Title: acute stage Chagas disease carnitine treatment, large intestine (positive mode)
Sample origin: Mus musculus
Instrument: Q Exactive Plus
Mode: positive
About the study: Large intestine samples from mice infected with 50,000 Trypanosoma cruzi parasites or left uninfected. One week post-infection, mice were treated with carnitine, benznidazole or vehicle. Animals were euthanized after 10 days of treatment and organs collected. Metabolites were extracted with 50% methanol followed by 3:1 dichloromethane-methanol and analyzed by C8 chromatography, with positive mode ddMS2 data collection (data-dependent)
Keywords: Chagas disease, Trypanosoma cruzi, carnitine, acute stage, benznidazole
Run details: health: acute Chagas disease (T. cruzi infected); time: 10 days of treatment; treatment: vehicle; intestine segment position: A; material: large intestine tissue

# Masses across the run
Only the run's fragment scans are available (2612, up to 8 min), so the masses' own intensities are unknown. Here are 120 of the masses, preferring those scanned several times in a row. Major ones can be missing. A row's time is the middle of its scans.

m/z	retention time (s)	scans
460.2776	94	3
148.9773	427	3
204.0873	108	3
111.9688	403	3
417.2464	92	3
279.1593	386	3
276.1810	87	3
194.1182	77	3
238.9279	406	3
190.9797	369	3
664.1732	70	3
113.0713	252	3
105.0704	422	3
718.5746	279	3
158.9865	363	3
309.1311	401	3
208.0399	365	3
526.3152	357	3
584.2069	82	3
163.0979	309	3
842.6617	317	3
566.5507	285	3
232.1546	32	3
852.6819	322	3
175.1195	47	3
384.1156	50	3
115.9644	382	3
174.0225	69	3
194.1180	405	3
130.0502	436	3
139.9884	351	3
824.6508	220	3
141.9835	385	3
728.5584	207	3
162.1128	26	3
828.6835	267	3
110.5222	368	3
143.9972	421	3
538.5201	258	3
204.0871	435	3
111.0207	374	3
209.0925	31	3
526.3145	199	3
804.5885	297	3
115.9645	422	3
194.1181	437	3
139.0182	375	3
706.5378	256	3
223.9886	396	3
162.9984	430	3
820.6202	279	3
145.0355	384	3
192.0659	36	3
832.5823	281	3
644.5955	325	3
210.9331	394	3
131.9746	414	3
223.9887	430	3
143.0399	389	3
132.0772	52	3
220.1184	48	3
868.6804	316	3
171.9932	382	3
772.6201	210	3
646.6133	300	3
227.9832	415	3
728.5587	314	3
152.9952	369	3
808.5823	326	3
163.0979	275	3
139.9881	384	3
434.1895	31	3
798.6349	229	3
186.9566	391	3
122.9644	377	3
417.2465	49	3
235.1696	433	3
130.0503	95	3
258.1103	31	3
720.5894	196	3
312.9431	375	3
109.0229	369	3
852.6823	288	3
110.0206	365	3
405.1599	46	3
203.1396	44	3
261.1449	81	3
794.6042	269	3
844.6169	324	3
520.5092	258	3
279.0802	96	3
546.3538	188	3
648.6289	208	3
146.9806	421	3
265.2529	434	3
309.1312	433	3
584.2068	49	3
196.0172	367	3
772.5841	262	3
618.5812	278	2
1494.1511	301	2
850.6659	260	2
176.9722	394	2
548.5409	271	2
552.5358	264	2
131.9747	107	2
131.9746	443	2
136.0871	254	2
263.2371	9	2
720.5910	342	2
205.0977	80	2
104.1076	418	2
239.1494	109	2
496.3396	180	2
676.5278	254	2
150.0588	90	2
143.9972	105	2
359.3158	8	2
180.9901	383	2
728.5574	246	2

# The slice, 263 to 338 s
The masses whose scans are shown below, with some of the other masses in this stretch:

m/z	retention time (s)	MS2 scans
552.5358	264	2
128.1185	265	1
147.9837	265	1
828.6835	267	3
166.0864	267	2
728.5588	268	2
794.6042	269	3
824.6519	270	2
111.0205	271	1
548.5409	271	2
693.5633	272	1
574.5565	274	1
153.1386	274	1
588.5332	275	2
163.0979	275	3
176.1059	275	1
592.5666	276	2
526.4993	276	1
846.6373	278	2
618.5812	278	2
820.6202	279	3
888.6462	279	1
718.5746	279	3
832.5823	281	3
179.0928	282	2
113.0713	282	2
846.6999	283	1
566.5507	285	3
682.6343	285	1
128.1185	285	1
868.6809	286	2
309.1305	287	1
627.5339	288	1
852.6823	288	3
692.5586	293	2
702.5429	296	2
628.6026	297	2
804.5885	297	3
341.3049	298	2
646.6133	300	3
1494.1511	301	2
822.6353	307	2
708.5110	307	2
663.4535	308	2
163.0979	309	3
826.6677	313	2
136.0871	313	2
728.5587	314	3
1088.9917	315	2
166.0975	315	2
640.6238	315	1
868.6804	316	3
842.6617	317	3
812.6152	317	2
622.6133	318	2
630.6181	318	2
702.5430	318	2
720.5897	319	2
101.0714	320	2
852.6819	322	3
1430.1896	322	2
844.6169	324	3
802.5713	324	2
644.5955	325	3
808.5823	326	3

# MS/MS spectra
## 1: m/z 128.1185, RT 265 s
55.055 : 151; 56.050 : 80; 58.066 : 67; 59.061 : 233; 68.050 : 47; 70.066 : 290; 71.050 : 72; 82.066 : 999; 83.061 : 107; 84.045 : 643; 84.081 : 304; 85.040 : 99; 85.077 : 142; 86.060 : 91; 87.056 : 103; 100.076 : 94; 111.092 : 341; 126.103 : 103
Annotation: The ion is C6H14N3+. Confidence 0.99.
Peaks: m/z 55.055 C4H7+ loss of C2H7N3 | m/z 56.050 C3H6N+ loss of C3H8N2 | m/z 58.066 C3H8N+ loss of C3H6N2 | m/z 59.061 C2H7N2+ loss of C4H7N | m/z 68.050 C4H6N+ loss of C2H8N2 | m/z 70.066 C4H8N+ loss of C2H6N2 | m/z 82.066 C5H8N+ loss of CH6N2 | m/z 83.061 C4H7N2+ loss of C2H7N | m/z 84.081 C5H10N+ loss of CH4N2 | m/z 85.077 C4H9N2+ loss of C2H5N | m/z 111.092 C6H11N2+ loss of NH3

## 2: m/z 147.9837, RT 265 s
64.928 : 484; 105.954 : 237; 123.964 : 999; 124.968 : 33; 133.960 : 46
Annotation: Reads as inorganic or metal-containing ion. Confidence 0.80.

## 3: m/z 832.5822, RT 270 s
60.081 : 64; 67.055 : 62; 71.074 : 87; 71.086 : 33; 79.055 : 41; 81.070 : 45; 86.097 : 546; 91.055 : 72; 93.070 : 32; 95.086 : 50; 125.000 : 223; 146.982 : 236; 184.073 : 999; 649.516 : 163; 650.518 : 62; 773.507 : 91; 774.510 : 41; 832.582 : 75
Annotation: Tentative composition C46H84NNaO8P+. Confidence 0.57.
Peaks: m/z 60.081 C3H10N+ | m/z 67.055 C5H7+ | m/z 79.055 C6H7+ | m/z 81.070 C6H9+ | m/z 86.097 C5H12N+ | m/z 91.055 C7H7+ | m/z 95.086 C7H11+ | m/z 146.982 C2H5NaO4P+ | m/z 773.507 C43H75NaO8P+ loss of C3H9N | m/z 832.582 C46H84NNaO8P+ precursor

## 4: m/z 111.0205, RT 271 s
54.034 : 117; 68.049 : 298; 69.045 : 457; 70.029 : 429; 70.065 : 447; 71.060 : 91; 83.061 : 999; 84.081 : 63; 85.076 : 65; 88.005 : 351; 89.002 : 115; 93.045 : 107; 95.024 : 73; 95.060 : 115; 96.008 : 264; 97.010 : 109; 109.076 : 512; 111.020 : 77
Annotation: Small ions: 96.008 C4H2NO2+, 95.024 C4H3N2O+.

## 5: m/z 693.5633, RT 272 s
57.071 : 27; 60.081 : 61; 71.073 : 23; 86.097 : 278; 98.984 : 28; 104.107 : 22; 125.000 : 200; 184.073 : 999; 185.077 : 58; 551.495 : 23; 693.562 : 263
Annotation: Small ions: 86.097 C5H12N+, 60.081 C3H10N+.

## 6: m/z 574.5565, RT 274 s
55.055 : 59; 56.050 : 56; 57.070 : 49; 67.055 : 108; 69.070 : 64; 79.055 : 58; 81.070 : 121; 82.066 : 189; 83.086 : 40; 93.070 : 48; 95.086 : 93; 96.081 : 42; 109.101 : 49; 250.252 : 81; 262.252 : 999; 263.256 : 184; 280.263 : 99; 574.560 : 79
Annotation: The ion is C38H72NO2+. Confidence 1.00.
Peaks: m/z 55.055 C4H7+ | m/z 56.050 C3H6N+ | m/z 57.070 C4H9+ | m/z 67.055 C5H7+ | m/z 69.070 C5H9+ | m/z 79.055 C6H7+ | m/z 81.070 C6H9+ | m/z 82.066 C5H8N+ | m/z 93.070 C7H9+ | m/z 95.086 C7H11+ | m/z 96.081 C6H10N+ | m/z 109.101 C8H13+ | m/z 250.252 C17H32N+ | m/z 262.252 C18H32N+ | m/z 280.263 C18H34NO+ | m/z 574.560 C38H72NO2+ precursor

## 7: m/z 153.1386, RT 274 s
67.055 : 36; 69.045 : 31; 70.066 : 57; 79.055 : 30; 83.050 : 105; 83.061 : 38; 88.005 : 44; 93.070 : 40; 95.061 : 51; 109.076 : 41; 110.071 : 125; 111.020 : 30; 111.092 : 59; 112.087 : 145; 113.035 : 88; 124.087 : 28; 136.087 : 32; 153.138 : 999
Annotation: Tentative composition C9H17N2+. A better scan would help confirm this.

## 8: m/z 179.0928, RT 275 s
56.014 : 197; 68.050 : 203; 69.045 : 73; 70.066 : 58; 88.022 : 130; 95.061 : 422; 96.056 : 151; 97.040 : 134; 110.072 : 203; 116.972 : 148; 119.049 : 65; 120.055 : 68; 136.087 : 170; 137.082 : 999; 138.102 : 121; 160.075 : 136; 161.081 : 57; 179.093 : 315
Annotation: Tentative composition C8H11N4O+. Confidence 0.57.
Peaks: m/z 56.014 C2H2NO+ | m/z 68.050 C4H6N+ | m/z 69.045 C3H5N2+ | m/z 70.066 C4H8N+ | m/z 95.061 C5H7N2+ loss of C3H4N2O | m/z 96.056 C4H6N3+ loss of C4H5NO | m/z 97.040 C4H5N2O+ loss of C4H6N2 | m/z 110.072 C5H8N3+ loss of C3H3NO | m/z 120.055 C6H6N3+ loss of C2H5NO | m/z 136.087 C7H10N3+ loss of HNCO | m/z 137.082 C6H9N4+ loss of C2H2O | m/z 160.075 C8H8N4+• | m/z 179.093 C8H11N4O+ precursor
Chance of each structure for C8H10N4O [M+H]+: 5-methyl-3-[(5-methylpyrazol-1-yl)methyl]-1,2,4-oxadiazole, Cc1nc(Cn2nccc2C)no1 (8%) | 5-methyl-3-[(4-methylpyrazol-1-yl)methyl]-1,2,4-oxadiazole, Cc1cnn(Cc2noc(C)n2)c1 (6%) | 5-methyl-3-[(3-methylpyrazol-1-yl)methyl]-1,2,4-oxadiazole, Cc1ccn(Cc2noc(C)n2)n1 (6%) | none of these (80%)

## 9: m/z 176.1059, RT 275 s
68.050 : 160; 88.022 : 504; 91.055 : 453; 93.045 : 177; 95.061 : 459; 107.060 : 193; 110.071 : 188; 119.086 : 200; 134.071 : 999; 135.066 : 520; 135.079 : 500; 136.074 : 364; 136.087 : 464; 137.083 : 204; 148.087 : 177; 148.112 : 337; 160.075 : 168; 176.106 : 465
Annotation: Tentative composition C11H14NO+. This ion alone may not settle the call.

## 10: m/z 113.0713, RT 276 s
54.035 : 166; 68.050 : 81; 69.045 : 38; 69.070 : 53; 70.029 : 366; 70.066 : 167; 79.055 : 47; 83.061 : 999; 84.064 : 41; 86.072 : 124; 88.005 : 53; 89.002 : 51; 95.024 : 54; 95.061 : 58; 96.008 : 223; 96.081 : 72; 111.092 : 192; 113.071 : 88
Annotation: Likely formula C5H8N2O ([M+H]+, ion C5H9N2O+). Confidence 0.87.
Peaks: m/z 54.035 C3H4N+ loss of C2H5NO | m/z 68.050 C4H6N+ loss of CH3NO | m/z 70.029 C3H4NO+ loss of C2H5N | m/z 70.066 C4H8N+ loss of HNCO | m/z 83.061 C4H7N2+ loss of CH2O | m/z 95.061 C5H7N2+ loss of H2O | m/z 113.071 C5H9N2O+ precursor

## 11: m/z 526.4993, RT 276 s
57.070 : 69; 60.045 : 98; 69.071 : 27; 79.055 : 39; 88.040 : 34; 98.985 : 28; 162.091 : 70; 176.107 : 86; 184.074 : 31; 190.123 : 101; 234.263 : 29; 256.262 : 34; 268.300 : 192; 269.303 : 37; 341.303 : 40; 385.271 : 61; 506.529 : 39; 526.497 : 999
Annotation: Ranked ion formulas (unconfirmed): C36H64NO+ 0.76. The first would be C36H63NO as [M+H]+. Assuming C36H64NO+: assigned ions: 268.300 C18H38N+, 190.123 C12H16NO+, 176.107 C11H14NO+, 162.091 C10H12NO+, 79.055 C6H7+, 69.071 C5H9+, 60.045 C2H6NO+, 57.070 C4H9+.

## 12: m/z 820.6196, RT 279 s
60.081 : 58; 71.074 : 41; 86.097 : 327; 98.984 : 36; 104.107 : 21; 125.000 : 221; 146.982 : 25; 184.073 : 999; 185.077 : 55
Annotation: Probably PC O-40:6, C48H86NO7P, as [M+H]+. Confidence 0.75.
Peaks: m/z 60.081 C3H10N+ | m/z 86.097 C5H12N+ | m/z 125.000 C2H6O4P+ | m/z 184.073 C5H15NO4P+

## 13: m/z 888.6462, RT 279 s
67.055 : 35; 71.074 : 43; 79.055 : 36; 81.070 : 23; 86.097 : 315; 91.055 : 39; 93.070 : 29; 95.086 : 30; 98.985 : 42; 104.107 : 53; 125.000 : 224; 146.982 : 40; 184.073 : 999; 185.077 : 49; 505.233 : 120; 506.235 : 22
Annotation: [M+H]+ of PC 44:7, C52H90NO8P. Confidence 0.95.
Peaks: m/z 86.097 C5H12N+ | m/z 98.985 H4O4P+ | m/z 104.107 C5H14NO+ | m/z 125.000 C2H6O4P+ | m/z 184.073 C5H15NO4P+

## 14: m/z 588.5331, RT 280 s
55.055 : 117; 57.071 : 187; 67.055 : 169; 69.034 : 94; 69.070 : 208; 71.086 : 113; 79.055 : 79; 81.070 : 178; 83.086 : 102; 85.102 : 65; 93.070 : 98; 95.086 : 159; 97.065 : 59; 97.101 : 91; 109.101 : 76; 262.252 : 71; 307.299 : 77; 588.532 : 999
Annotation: Likely formula C36H71NO3 ([M+Na]+, ion C36H71NNaO3+). Confidence 0.74.
Peaks: m/z 55.055 C4H7+ | m/z 57.071 C4H9+ | m/z 67.055 C5H7+ | m/z 69.034 C4H5O+ | m/z 69.070 C5H9+ | m/z 71.086 C5H11+ | m/z 79.055 C6H7+ | m/z 81.070 C6H9+ | m/z 83.086 C6H11+ | m/z 85.102 C6H13+ | m/z 93.070 C7H9+ | m/z 95.086 C7H11+ | m/z 97.065 C6H9O+ | m/z 97.101 C7H13+ | m/z 109.101 C8H13+ | m/z 588.532 C36H71NNaO3+ precursor

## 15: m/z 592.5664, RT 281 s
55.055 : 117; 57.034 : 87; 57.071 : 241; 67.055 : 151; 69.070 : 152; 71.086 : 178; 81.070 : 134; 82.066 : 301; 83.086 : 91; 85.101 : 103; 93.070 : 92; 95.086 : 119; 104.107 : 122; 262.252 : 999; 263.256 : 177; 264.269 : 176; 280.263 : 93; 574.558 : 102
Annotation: Tentatively the lipid Cer 38:2;O2 (C38H73NO3, [M+H]+). Confidence 0.66.
Peaks: m/z 55.055 C4H7+ | m/z 57.034 C3H5O+ | m/z 57.071 C4H9+ | m/z 67.055 C5H7+ | m/z 69.070 C5H9+ | m/z 71.086 C5H11+ | m/z 81.070 C6H9+ | m/z 82.066 C5H8N+ | m/z 83.086 C6H11+ | m/z 85.101 C6H13+ | m/z 93.070 C7H9+ | m/z 95.086 C7H11+ | m/z 104.107 C5H14NO+ | m/z 262.252 C18H32N+ | m/z 264.269 C18H34N+ | m/z 280.263 C18H34NO+ | m/z 574.558 C38H72NO2+ loss of H2O

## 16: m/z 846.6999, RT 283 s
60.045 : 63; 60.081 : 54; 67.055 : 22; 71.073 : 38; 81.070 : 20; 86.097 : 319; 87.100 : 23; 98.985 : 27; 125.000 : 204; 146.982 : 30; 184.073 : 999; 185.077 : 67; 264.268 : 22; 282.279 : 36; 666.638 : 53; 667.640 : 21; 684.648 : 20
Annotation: Small ions: 86.097 C5H12N+, 60.081 C3H10N+, 60.045 C2H6NO+.

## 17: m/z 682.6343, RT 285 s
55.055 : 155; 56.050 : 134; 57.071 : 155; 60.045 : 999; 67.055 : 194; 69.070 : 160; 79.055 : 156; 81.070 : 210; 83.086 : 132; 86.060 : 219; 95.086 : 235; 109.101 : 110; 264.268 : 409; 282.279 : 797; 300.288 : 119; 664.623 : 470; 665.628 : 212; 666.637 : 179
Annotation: Tentatively the lipid Cer 42:1;O4 (C42H83NO5, [M+H]+). Confidence 0.52.
Peaks: m/z 55.055 C4H7+ | m/z 56.050 C3H6N+ | m/z 57.071 C4H9+ | m/z 60.045 C2H6NO+ | m/z 67.055 C5H7+ | m/z 69.070 C5H9+ | m/z 79.055 C6H7+ | m/z 81.070 C6H9+ | m/z 83.086 C6H11+ | m/z 86.060 C4H8NO+ | m/z 95.086 C7H11+ | m/z 109.101 C8H13+ | m/z 282.279 C18H36NO+ | m/z 664.623 C42H82NO4+ loss of H2O

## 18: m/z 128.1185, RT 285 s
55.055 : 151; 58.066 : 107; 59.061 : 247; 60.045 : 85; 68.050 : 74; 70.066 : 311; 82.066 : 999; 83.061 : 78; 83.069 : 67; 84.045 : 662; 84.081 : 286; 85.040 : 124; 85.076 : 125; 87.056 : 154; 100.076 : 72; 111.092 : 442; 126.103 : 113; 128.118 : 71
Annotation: The ion is C6H14N3+. Confidence 0.99.
Peaks: m/z 55.055 C4H7+ loss of C2H7N3 | m/z 58.066 C3H8N+ loss of C3H6N2 | m/z 59.061 C2H7N2+ loss of C4H7N | m/z 68.050 C4H6N+ loss of C2H8N2 | m/z 70.066 C4H8N+ loss of C2H6N2 | m/z 82.066 C5H8N+ loss of CH6N2 | m/z 83.061 C4H7N2+ loss of C2H7N | m/z 84.081 C5H10N+ loss of CH4N2 | m/z 85.076 C4H9N2+ loss of C2H5N | m/z 111.092 C6H11N2+ loss of NH3 | m/z 128.118 C6H14N3+ precursor

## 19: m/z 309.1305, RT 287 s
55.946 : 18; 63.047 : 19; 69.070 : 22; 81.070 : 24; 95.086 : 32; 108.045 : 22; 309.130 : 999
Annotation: Tentative composition C14H22NaO6+. This ion alone may not settle the call. Confidence 0.66.
Peaks: m/z 69.070 C5H9+ | m/z 81.070 C6H9+ | m/z 95.086 C7H11+ | m/z 309.130 C14H22NaO6+ precursor

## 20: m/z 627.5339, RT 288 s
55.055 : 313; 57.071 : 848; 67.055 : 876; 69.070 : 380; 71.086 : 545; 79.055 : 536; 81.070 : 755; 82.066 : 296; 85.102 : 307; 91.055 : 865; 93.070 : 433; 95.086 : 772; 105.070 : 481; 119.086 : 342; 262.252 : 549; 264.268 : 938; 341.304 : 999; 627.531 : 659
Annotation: Small ions: 119.086 C9H11+, 105.070 C8H9+, 95.086 C7H11+, 93.070 C7H9+, 91.055 C7H7+, 85.102 C6H13+, 82.066 C5H8N+, 81.070 C6H9+, 79.055 C6H7+, 71.086 C5H11+, 69.070 C5H9+, 67.055 C5H7+, 57.071 C4H9+, 55.055 C4H7+. Ranked ion formulas (unconfirmed): C36H71N2O6+ 0.10.

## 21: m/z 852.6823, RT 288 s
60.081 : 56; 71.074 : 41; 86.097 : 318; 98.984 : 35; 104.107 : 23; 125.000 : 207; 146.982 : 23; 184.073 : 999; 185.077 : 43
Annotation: Tentatively the lipid PC O-42:4 (C50H94NO7P, [M+H]+). Confidence 0.68.
Peaks: m/z 60.081 C3H10N+ | m/z 86.097 C5H12N+ | m/z 125.000 C2H6O4P+ | m/z 184.073 C5H15NO4P+

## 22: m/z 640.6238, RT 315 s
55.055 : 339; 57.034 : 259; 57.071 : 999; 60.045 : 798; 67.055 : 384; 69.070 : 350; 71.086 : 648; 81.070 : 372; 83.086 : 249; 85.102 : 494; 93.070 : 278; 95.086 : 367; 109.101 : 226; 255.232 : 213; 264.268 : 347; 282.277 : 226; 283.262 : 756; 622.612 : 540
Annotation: Tentatively the lipid Cer 40:0;O3 (C40H81NO4, [M+H]+). Confidence 0.58.
Peaks: m/z 55.055 C4H7+ | m/z 57.034 C3H5O+ | m/z 57.071 C4H9+ | m/z 60.045 C2H6NO+ | m/z 67.055 C5H7+ | m/z 69.070 C5H9+ | m/z 71.086 C5H11+ | m/z 81.070 C6H9+ | m/z 83.086 C6H11+ | m/z 85.102 C6H13+ | m/z 93.070 C7H9+ | m/z 95.086 C7H11+ | m/z 109.101 C8H13+ | m/z 255.232 C16H31O2+ | m/z 264.268 C18H34N+ | m/z 283.262 C18H35O2+ | m/z 622.612 C40H80NO3+ loss of H2O

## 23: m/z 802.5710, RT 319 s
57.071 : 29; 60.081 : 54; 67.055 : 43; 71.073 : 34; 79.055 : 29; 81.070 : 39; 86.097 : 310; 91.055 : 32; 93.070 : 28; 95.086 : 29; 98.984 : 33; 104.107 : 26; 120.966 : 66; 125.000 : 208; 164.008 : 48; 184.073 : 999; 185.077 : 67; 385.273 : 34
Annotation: Level 4: C47H81NO7P+.
Peaks: m/z 60.081 C3H10N+ | m/z 67.055 C5H7+ | m/z 86.097 C5H12N+ | m/z 125.000 C2H6O4P+ | m/z 184.073 C5H15NO4P+

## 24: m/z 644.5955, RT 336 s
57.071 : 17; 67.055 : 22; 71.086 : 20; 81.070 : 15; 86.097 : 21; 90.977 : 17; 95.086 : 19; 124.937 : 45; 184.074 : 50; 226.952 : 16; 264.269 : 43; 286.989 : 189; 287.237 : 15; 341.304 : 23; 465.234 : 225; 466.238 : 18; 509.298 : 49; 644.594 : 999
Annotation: Tentative composition C40H79NNaO3+. This ion alone may not settle the call.

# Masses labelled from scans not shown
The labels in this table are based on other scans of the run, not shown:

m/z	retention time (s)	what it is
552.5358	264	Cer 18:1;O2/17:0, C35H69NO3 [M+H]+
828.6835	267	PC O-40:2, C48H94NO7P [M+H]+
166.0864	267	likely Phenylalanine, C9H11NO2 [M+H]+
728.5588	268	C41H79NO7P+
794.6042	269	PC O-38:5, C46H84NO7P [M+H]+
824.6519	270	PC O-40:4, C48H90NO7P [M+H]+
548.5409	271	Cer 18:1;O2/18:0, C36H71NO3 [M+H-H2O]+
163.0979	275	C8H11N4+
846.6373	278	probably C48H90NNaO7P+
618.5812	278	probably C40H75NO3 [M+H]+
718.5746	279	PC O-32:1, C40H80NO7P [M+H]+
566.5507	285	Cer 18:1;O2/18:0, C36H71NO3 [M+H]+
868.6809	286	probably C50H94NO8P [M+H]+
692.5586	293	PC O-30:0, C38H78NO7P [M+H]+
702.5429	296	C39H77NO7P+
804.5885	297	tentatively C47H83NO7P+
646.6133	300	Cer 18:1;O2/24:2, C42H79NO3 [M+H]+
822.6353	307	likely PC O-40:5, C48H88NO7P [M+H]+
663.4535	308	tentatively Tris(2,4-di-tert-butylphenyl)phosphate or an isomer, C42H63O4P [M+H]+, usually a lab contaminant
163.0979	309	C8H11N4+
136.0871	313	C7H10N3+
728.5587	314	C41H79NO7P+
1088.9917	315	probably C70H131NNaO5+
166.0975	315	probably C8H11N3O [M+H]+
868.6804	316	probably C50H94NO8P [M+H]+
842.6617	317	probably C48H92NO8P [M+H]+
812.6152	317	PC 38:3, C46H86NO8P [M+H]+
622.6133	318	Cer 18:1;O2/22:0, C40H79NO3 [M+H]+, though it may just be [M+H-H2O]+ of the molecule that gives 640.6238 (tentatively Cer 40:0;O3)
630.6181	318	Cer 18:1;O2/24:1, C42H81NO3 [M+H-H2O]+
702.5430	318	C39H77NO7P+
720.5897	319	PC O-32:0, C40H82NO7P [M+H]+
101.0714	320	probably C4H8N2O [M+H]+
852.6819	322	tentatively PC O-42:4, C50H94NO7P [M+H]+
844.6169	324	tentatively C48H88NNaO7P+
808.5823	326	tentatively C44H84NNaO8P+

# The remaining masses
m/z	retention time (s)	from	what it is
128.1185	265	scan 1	C6H14N3+
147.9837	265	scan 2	probably an inorganic or metal-containing ion
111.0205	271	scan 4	unknown
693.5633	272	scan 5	unknown
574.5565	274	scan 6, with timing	probably [M+H-H2O]+ of the molecule that gives 592.5666 (tentatively Cer 38:2;O2)
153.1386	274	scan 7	tentatively C9H17N2+
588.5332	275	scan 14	probably C36H71NO3 [M+Na]+
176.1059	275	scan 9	tentatively C11H14NO+
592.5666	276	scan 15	tentatively Cer 38:2;O2, C38H73NO3 [M+H]+
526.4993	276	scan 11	unknown
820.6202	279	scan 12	likely PC O-40:6, C48H86NO7P [M+H]+
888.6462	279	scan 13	PC 44:7, C52H90NO8P [M+H]+
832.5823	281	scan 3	tentatively C46H84NNaO8P+
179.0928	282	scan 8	tentatively C8H11N4O+
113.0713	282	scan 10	probably C5H8N2O [M+H]+
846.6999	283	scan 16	unknown
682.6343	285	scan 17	tentatively Cer 42:1;O4, C42H83NO5 [M+H]+
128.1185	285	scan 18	C6H14N3+
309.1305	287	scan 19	tentatively C14H22NaO6+
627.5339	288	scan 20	unknown
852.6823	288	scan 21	tentatively PC O-42:4, C50H94NO7P [M+H]+
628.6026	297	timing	probably [M+H-H2O]+ of the molecule that gives 646.6133 (Cer 18:1;O2/24:2)
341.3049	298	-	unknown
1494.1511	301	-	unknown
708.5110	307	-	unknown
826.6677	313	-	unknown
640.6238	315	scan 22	tentatively Cer 40:0;O3, C40H81NO4 [M+H]+
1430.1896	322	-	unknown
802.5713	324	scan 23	C47H81NO7P+
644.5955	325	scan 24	tentatively C40H79NNaO3+

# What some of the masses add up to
- At 276 s, 2 masses probably come from one molecule, tentatively Cer 38:2;O2 (C38H73NO3): 592.5666 [M+H]+ and 574.5565 [M+H-H2O]+.
- At 300 s, 2 masses probably come from one molecule, Cer 18:1;O2/24:2 (C42H79NO3): 646.6133 [M+H]+ and 628.6026 [M+H-H2O]+.